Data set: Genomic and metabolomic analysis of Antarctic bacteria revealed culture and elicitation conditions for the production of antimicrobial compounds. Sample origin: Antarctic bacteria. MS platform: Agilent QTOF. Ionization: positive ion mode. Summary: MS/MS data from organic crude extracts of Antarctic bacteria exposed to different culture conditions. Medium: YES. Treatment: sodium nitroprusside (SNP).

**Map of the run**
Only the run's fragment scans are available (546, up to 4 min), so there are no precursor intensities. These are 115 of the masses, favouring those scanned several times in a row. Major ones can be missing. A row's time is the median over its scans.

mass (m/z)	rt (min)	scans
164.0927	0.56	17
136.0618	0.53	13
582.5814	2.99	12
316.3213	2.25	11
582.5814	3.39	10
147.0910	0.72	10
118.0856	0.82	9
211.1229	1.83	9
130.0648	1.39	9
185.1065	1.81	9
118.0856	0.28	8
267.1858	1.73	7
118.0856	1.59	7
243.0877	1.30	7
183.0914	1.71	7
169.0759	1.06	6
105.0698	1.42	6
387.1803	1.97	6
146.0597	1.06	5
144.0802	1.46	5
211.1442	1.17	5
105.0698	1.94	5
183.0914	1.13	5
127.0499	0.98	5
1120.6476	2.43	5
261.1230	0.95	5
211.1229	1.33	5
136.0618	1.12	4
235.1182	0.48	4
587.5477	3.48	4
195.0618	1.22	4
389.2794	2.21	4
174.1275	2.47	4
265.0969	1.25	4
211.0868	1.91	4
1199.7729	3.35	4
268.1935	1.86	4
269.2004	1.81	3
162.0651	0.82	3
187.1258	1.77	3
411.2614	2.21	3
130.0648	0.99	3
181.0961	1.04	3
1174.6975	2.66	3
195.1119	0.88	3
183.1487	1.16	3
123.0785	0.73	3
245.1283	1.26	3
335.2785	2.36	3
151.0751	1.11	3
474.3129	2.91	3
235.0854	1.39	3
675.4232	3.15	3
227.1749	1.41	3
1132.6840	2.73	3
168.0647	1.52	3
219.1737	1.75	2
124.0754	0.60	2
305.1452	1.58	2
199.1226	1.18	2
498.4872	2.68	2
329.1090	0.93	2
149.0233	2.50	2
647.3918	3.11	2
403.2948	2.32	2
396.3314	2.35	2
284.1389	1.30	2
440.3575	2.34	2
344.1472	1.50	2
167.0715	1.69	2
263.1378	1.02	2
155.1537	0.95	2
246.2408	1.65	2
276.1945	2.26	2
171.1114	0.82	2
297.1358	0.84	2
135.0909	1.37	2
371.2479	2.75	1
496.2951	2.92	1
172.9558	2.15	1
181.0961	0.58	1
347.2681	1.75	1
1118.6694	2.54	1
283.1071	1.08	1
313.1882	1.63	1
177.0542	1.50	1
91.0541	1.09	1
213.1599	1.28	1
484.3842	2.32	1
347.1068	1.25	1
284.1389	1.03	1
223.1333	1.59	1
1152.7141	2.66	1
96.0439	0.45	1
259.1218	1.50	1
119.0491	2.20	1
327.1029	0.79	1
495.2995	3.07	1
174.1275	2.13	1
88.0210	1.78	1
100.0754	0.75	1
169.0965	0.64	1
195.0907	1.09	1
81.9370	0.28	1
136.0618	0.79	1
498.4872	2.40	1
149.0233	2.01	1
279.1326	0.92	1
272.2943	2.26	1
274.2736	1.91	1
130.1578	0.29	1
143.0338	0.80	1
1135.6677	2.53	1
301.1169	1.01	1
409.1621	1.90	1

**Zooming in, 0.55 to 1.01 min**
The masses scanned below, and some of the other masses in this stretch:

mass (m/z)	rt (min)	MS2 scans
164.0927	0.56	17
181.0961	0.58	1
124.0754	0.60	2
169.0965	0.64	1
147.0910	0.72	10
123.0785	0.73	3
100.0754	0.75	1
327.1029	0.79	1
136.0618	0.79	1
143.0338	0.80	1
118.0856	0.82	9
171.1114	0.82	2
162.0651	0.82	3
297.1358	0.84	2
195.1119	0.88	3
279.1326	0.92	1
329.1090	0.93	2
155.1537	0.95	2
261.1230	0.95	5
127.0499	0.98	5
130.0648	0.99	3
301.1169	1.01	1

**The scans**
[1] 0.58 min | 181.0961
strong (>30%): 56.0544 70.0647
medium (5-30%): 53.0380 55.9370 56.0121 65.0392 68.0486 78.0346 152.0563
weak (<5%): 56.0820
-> Ion formula probably C9H13N2O2+.
Fragment ions:
- 53.0380 C4H5+ (C5H8N2O2 lost)
- 56.0121 C2H2NO+ (C7H11NO lost)
- 65.0392 C5H5+ (C4H8N2O2 lost)
- 68.0486 C4H6N+ (C5H7NO2 lost)
- 70.0647 C4H8N+ (C5H5NO2 lost)
- 78.0346 C5H4N+ (C4H9NO2 lost)

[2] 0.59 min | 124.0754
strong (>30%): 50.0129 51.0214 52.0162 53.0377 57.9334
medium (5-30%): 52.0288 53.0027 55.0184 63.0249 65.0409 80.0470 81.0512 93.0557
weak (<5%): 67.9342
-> C7H10NO+; most likely C7H9NO as [M+H]+. No structure assigned. This scan alone may not settle the call.
Fragment ions:
- 51.0214 C4H3+ (C3H7NO lost)
- 53.0027 C3HO+ (C4H9N lost)
- 53.0377 C4H5+ (C3H5NO lost)
- 55.0184 C3H3O+ (C4H7N lost)
Structure candidates for C7H9NO [M+H]+, most likely first:
- 2-Amino-4-methylphenol, Cc1ccc(O)c(N)c1: 0.06
- 4-amino-2-methylphenol, Cc1cc(N)ccc1O: 0.05
- none of these: 0.89

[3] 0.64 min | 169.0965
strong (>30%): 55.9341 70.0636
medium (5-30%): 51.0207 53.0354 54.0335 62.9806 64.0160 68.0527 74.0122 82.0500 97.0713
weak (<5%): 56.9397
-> C8H13N2O2+; most likely C8H12N2O2 as [M+H]+. No structure assigned. Some main peaks are unassigned, so the spectrum may be mixed.

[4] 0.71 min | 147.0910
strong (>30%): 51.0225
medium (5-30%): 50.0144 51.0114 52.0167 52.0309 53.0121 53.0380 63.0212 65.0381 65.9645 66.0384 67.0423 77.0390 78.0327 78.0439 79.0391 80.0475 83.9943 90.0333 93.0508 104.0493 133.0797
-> [M+H]+ of C9H10N2; best candidate, uncertain: Dimethylbenzimidazole, Cc1cc2nc[nH]c2cc1C.
Fragment ions:
- 51.0225 C4H3+ (C5H8N2 lost)
- 53.0121 C2HN2+ (C7H10 lost)
- 53.0380 C4H5+ (C5H6N2 lost)
- 63.0212 C5H3+ (C4H8N2 lost)
- 65.0381 C5H5+ (C4H6N2 lost)
- 77.0390 C6H5+ (C3H6N2 lost)
- 78.0327 C5H4N+ (C4H7N lost)
- 90.0333 C6H4N+ (C3H7N lost)
- 104.0493 C7H6N+ (C2H5N lost)
Structure candidates for C9H10N2 [M+H]+, most likely first:
- Dimethylbenzimidazole, Cc1cc2nc[nH]c2cc1C: 0.50
- 1,3-Dimethylpyrrolo[1,2-a]pyrazine, Cc1cn2cccc2c(C)n1: 0.06
- 3,4-Dimethylpyrrolo[1,2-a]pyrazine, Cc1ncc2cccn2c1C: 0.05
- none of these: 0.39

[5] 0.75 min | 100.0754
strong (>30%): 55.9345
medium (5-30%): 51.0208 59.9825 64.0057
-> Ion formula probably C5H10NO+. Some main peaks are unassigned, so the spectrum may be mixed.

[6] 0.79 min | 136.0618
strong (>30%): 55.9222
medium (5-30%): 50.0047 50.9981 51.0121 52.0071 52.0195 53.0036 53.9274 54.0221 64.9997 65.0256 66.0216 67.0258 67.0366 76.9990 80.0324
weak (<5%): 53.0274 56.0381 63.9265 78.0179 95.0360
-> Ion formula probably C5H6N5+. This scan alone may not settle the call. Some main peaks are unassigned, so the spectrum may be mixed.

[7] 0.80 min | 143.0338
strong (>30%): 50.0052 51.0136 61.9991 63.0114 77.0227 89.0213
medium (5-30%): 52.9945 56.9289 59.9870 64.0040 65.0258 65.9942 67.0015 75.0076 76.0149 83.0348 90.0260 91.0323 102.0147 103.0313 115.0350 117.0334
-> Small ions: 77.0227 C2H5O3+, 75.0076 C2H3O3+. No formula scored well. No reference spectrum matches.

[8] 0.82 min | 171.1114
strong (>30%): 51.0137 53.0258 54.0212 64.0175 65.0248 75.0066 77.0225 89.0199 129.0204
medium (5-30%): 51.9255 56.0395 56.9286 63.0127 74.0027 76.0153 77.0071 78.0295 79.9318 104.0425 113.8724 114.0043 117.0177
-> Ion formula probably C8H15N2O2+. This scan alone may not settle the call. Some main peaks are unassigned, so the spectrum may be mixed.

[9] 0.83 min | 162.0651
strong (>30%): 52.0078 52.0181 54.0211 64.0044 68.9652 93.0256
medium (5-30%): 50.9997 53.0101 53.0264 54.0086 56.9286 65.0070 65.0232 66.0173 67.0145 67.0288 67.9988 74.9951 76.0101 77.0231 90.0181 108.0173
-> Composition C8H8N3O+; not identified further. This scan alone may not settle the call. Some main peaks are unassigned, so the spectrum may be mixed.

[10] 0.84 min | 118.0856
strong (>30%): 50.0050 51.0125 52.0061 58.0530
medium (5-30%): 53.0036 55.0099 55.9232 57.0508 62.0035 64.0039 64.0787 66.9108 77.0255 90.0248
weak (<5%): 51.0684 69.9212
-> Ion formula probably C5H12NO2+. This scan alone may not settle the call. Some main peaks are unassigned, so the spectrum may be mixed.

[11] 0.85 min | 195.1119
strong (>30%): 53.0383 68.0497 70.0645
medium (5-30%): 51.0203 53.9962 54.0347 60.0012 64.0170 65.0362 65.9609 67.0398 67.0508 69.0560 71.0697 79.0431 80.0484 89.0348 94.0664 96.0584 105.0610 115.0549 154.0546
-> [M+H]+ of C10H14N2O2; a weak lead is O=C1C2CCCN2C(=O)C2CCCN12 or something close to it.
Fragment ions:
- 53.0383 C4H5+ (C6H10N2O2 lost)
- 53.9962 C2NO+ (C8H15NO lost)
- 54.0347 C3H4N+ (C7H11NO2 lost)
- 64.0170 C4H2N+ (C6H13NO2 lost)
- 68.0497 C4H6N+ (C6H9NO2 lost)
- 70.0645 C4H8N+ (C6H7NO2 lost)
- 80.0484 C5H6N+ (C5H9NO2 lost)
- 89.0348 C2H5N2O2+ (C8H10 lost)
- 94.0664 C6H8N+ (C4H7NO2 lost)
- 115.0549 C9H7+

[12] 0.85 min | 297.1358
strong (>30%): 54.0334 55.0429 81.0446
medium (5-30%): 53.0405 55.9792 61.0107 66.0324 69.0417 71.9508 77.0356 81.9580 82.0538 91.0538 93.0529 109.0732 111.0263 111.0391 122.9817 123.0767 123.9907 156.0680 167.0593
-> Small ions: 93.0529 C3H9O3+, 81.0446 C4H5N2+, 54.0334 C3H4N+. No formula scored well. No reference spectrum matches.

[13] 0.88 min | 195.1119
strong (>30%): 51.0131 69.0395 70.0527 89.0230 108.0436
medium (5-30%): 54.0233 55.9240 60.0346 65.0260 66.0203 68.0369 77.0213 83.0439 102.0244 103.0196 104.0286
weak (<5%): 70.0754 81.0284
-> Ion formula probably C10H15N2O2+. This scan alone may not settle the call. Some main peaks are unassigned, so the spectrum may be mixed.

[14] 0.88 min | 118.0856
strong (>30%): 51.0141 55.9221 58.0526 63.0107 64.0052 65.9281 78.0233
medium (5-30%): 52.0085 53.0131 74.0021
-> Ion formula probably C5H12NO2+. Some main peaks are unassigned, so the spectrum may be mixed.

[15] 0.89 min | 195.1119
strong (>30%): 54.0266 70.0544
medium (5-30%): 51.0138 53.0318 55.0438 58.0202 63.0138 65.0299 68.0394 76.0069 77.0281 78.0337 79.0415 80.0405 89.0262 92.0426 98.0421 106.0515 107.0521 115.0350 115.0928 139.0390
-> Ion formula probably C10H15N2O2+. This scan alone may not settle the call. Some main peaks are unassigned, so the spectrum may be mixed.

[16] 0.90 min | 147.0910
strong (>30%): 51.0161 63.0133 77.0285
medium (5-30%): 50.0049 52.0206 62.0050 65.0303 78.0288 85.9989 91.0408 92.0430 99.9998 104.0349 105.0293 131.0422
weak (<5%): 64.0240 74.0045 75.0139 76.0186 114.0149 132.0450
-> Composition C9H11N2+; not identified further. This scan alone may not settle the call. Some main peaks are unassigned, so the spectrum may be mixed.

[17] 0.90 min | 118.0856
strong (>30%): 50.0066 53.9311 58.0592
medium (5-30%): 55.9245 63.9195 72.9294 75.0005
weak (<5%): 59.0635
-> Composition C5H12NO2+; not identified further. Some main peaks are unassigned, so the spectrum may be mixed.

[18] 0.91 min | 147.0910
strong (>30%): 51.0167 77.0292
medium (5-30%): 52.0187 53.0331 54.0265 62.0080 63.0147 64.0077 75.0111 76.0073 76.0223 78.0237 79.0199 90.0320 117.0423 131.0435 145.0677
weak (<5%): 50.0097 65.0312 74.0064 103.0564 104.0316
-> Ion formula probably C9H11N2+. Some main peaks are unassigned, so the spectrum may be mixed.

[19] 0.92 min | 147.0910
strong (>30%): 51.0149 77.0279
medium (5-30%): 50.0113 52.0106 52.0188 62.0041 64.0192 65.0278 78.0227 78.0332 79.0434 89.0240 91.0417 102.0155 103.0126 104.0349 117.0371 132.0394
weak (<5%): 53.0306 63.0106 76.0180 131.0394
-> Composition C9H11N2+; not identified further. This scan alone may not settle the call. Some main peaks are unassigned, so the spectrum may be mixed.

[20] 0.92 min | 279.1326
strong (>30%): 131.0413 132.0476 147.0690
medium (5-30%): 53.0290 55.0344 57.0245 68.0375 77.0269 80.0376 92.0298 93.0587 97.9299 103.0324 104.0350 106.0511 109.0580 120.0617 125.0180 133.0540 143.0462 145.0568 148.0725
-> Composition C14H19N2O4+; not identified further. This scan alone may not settle the call. Some main peaks are unassigned, so the spectrum may be mixed.

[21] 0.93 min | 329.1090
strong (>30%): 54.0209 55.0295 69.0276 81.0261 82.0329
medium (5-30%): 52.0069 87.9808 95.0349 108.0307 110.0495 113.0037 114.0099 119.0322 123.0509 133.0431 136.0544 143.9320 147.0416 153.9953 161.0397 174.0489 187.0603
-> Ion formula probably C15H18N2NaO5+. Another ion of the same compound would help confirm this. Some main peaks are unassigned, so the spectrum may be mixed.

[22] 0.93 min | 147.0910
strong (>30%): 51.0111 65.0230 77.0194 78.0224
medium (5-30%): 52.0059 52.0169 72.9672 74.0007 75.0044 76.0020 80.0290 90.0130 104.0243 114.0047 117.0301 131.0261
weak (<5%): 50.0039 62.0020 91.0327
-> Ion formula probably C9H11N2+. Some main peaks are unassigned, so the spectrum may be mixed.

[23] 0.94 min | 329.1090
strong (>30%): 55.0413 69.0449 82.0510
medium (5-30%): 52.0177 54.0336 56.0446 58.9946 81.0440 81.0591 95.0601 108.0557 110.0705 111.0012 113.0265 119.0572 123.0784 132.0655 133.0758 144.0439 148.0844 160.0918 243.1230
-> Small ions: 69.0449 C3H5N2+, 54.0336 C3H4N+, 52.0177 C3H2N+. Formula candidates: C12H17N4O7+, score 0.11. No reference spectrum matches.

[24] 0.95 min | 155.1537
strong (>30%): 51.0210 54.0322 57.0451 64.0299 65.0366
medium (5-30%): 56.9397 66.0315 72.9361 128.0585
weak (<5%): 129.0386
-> Ion formula probably C9H19N2+. Some main peaks are unassigned, so the spectrum may be mixed.

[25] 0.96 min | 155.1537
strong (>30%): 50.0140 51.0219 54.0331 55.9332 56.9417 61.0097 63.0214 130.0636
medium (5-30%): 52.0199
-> Composition C9H19N2+; not identified further. This scan alone may not settle the call. Some main peaks are unassigned, so the spectrum may be mixed.

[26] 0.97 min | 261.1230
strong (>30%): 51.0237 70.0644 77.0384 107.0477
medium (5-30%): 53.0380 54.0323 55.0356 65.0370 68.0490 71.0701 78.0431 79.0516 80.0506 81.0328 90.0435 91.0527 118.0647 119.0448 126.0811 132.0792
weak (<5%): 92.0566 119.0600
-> Likely cyclo(tyrosyl-prolyl), O=C1NC(Cc2ccc(O)cc2)C(=O)N2CCCC12 or a close isomer (C14H16N2O3, [M+H]+).
Fragment ions:
- 51.0237 C4H3+
- 53.0380 C4H5+
- 54.0323 C3H4N+
- 65.0370 C5H5+ (C9H12N2O3 lost)
- 68.0490 C4H6N+ (C10H11NO3 lost)
- 70.0644 C4H8N+ (C10H9NO3 lost)
- 77.0384 C6H5+ (C8H12N2O3 lost)
- 80.0506 C5H6N+ (C9H11NO3 lost)
- 81.0328 C5H5O+ (C9H12N2O2 lost)
- 91.0527 C7H7+ (C7H10N2O3 lost)
- 107.0477 C7H7O+ (C7H10N2O2 lost)
- 118.0647 C8H8N+ (C6H9NO3 lost)
- 119.0448 C3H7N2O3+ (C11H10 lost)
- 119.0600 C7H7N2+ (C7H10O3 lost)
- 132.0792 C9H10N+ (C5H7NO3 lost)

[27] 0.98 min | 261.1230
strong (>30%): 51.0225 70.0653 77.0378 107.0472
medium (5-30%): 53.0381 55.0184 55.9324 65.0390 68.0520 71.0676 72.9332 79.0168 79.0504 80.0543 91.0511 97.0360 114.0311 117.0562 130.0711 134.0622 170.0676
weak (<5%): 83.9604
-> Likely cyclo(tyrosyl-prolyl), O=C1NC(Cc2ccc(O)cc2)C(=O)N2CCCC12 or a close isomer (C14H16N2O3, [M+H]+). Likely class: Carboxylic acids and derivatives.
Fragment ions:
- 51.0225 C4H3+
- 53.0381 C4H5+
- 55.0184 C3H3O+
- 65.0390 C5H5+ (C9H12N2O3 lost)
- 70.0653 C4H8N+ (C10H9NO3 lost)
- 77.0378 C6H5+ (C8H12N2O3 lost)
- 79.0168 C5H3O+ (C9H14N2O2 lost)
- 91.0511 C2H7N2O2+ (C12H10O lost)
- 107.0472 C7H7O+ (C7H10N2O2 lost)

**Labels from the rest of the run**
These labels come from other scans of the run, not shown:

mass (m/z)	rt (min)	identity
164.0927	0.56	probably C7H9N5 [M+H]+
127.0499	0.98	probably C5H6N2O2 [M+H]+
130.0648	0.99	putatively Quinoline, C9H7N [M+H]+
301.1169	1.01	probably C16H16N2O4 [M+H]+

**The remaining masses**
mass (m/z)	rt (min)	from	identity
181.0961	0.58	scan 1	tentatively C9H13N2O2+
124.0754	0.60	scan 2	probably C7H9NO [M+H]+
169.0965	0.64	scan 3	probably C8H12N2O2 [M+H]+ (the spectrum may be mixed)
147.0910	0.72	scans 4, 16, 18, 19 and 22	tentatively Dimethylbenzimidazole, C9H10N2 [M+H]+
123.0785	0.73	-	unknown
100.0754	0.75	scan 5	tentatively C5H10NO+ (the spectrum may be mixed)
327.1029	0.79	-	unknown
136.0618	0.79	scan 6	tentatively C5H6N5+ (the spectrum may be mixed)
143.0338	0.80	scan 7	unknown
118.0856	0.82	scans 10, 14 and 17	tentatively C5H12NO2+ (the spectrum may be mixed)
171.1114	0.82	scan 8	tentatively C8H15N2O2+ (the spectrum may be mixed)
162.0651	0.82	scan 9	probably C8H8N3O+ (the spectrum may be mixed)
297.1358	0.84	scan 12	unknown
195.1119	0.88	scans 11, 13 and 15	tentatively O=C1C2CCCN2C(=O)C2CCCN12 or an isomer, C10H14N2O2 [M+H]+
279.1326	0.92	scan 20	probably C14H19N2O4+ (the spectrum may be mixed)
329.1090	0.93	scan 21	tentatively C15H18N2NaO5+ (the spectrum may be mixed)
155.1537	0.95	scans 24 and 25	tentatively C9H19N2+ (the spectrum may be mixed)
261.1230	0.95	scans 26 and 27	likely cyclo(tyrosyl-prolyl) or an isomer, C14H16N2O3 [M+H]+